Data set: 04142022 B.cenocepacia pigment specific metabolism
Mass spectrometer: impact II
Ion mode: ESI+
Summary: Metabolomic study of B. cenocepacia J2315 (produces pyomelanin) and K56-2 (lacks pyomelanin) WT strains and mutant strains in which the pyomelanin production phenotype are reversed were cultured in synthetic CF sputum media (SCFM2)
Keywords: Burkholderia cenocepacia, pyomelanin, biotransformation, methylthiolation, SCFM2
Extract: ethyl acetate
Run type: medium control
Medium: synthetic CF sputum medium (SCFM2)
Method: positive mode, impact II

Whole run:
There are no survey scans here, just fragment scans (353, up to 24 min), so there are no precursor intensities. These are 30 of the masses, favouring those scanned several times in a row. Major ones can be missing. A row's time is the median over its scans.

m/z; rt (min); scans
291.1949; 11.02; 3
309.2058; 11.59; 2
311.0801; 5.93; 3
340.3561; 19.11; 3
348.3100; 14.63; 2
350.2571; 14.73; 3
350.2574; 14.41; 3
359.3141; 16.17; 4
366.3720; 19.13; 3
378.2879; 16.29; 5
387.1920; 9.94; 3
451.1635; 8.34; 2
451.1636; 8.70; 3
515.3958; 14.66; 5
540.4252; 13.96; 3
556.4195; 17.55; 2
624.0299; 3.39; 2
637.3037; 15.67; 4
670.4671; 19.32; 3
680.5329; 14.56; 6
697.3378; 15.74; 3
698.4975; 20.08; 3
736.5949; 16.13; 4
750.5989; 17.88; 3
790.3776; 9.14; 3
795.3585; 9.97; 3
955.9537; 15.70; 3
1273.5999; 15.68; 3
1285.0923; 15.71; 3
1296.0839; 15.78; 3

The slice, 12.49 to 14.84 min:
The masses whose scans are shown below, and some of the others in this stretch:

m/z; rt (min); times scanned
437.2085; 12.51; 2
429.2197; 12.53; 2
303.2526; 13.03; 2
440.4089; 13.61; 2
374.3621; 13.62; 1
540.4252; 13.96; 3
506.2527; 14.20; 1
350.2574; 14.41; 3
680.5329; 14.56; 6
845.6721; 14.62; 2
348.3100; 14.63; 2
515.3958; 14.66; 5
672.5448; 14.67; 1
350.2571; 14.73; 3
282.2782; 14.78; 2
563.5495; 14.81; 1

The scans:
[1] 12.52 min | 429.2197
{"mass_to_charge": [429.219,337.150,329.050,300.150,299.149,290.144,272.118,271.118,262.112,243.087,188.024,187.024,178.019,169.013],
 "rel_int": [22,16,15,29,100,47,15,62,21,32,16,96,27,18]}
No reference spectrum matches. Formula: undetermined.

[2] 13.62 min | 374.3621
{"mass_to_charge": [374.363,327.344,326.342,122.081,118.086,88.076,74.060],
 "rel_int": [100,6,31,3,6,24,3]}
[M+H]+ of C22H47NO3; a weak lead is N,N-bis(2-hydroxyethyl)octadecan-1-amine oxide, CCCCCCCCCCCCCCCCCC[N+]([O-])(CCO)CCO or something close to it. Confidence 0.57. Class: Organonitrogen compounds.
Peak assignments:
  m/z 374.363 C22H48NO3+ (precursor)
  m/z 326.342 C21H44NO+
  m/z 122.081 C4H12NO3+
  m/z 118.086 C5H12NO2+
  m/z 88.076 C4H10NO+
  m/z 74.060 C3H8NO+

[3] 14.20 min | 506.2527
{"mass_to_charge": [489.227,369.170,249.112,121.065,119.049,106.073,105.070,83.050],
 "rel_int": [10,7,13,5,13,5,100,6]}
[M+NH4]+ of C30H32O6; a weak lead is Cc1ccc(C2OCC(C3OC(c4ccc(C)cc4)OC4COC(c5ccc(C)cc5)OC43)O2)cc1 or something close to it. Confidence 0.51.
Peak assignments:
  m/z 489.227 C30H33O6+
  m/z 369.170 C22H25O5+
  m/z 249.112 C14H17O4+
  m/z 121.065 C8H9O+
  m/z 119.049 C8H7O+
  m/z 105.070 C8H9+
  m/z 83.050 C5H7O+
Possible structures for C30H32O6 [M+NH4]+ (probability):
  Cc1ccc(C2OCC(C3OC(c4ccc(C)cc4)OC4COC(c5ccc(C)cc5)OC43)O2)cc1, p=19%
  none of these, p=81%

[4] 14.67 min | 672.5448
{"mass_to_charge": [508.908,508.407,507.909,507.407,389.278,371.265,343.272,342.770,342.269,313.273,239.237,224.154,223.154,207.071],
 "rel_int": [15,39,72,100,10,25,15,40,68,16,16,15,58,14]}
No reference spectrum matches. Formula: undetermined.

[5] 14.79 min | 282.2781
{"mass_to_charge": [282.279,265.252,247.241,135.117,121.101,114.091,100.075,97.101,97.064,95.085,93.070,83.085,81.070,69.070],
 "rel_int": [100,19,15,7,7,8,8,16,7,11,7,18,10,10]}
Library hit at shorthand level: FA 18:1 amide | C18H35NO | [M+H]+. Compound class: fatty acid amide.
Peak assignments:
  m/z 282.279 C18H36NO+ (precursor)
  m/z 265.252 C18H33O+
  m/z 247.241 C18H31+
  m/z 135.117 C10H15+
  m/z 121.101 C9H13+
  m/z 114.091 C6H12NO+
  m/z 100.075 C5H10NO+
  m/z 97.101 C7H13+
  m/z 95.085 C7H11+
  m/z 93.070 C7H9+
  m/z 83.085 C6H11+
  m/z 81.070 C6H9+
  m/z 69.070 C5H9+

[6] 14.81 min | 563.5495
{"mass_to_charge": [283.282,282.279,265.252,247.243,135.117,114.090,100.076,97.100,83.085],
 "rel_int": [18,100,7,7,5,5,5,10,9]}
Comes out with scan 5, and together they fit one molecule, C18H35NO, as [M+H]+ there and [2M+H]+ here. So this ion is probably C36H71N2O2+.
Peak assignments:
  m/z 282.279 C18H36NO+
  m/z 265.252 C18H33O+
  m/z 247.243 C18H31+
  m/z 135.117 C10H15+
  m/z 114.090 C6H12NO+
  m/z 100.076 C5H10NO+
  m/z 97.100 C7H13+
  m/z 83.085 C6H11+

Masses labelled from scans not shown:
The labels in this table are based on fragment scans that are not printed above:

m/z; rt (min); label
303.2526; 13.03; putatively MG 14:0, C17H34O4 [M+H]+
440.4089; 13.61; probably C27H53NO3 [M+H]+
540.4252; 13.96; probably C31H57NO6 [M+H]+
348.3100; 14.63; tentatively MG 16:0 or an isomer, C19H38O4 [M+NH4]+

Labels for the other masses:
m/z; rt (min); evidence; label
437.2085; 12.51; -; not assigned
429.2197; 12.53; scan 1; not assigned
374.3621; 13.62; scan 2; tentatively N,N-bis(2-hydroxyethyl)octadecan-1-amine oxide or an isomer, C22H47NO3 [M+H]+, usually a lab contaminant
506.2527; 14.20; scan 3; tentatively Cc1ccc(C2OCC(C3OC(c4ccc(C)cc4)OC4COC(c5ccc(C)cc5)OC43)O2)cc1 or an isomer, C30H32O6 [M+NH4]+, usually a lab contaminant
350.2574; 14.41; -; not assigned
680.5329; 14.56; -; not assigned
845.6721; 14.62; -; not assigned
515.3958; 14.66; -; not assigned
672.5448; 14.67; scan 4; not assigned
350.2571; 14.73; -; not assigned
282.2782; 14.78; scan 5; putatively FA 18:1 amide, C18H35NO [M+H]+, usually a lab contaminant
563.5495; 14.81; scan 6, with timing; probably [2M+H]+ of the molecule that gives 282.2782 (putatively FA 18:1 amide), usually a lab contaminant

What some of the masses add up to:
- At 14.78 min, 2 masses probably come from one molecule, putatively FA 18:1 amide (C18H35NO), usually a lab contaminant: 282.2782 [M+H]+ and 563.5495 [2M+H]+.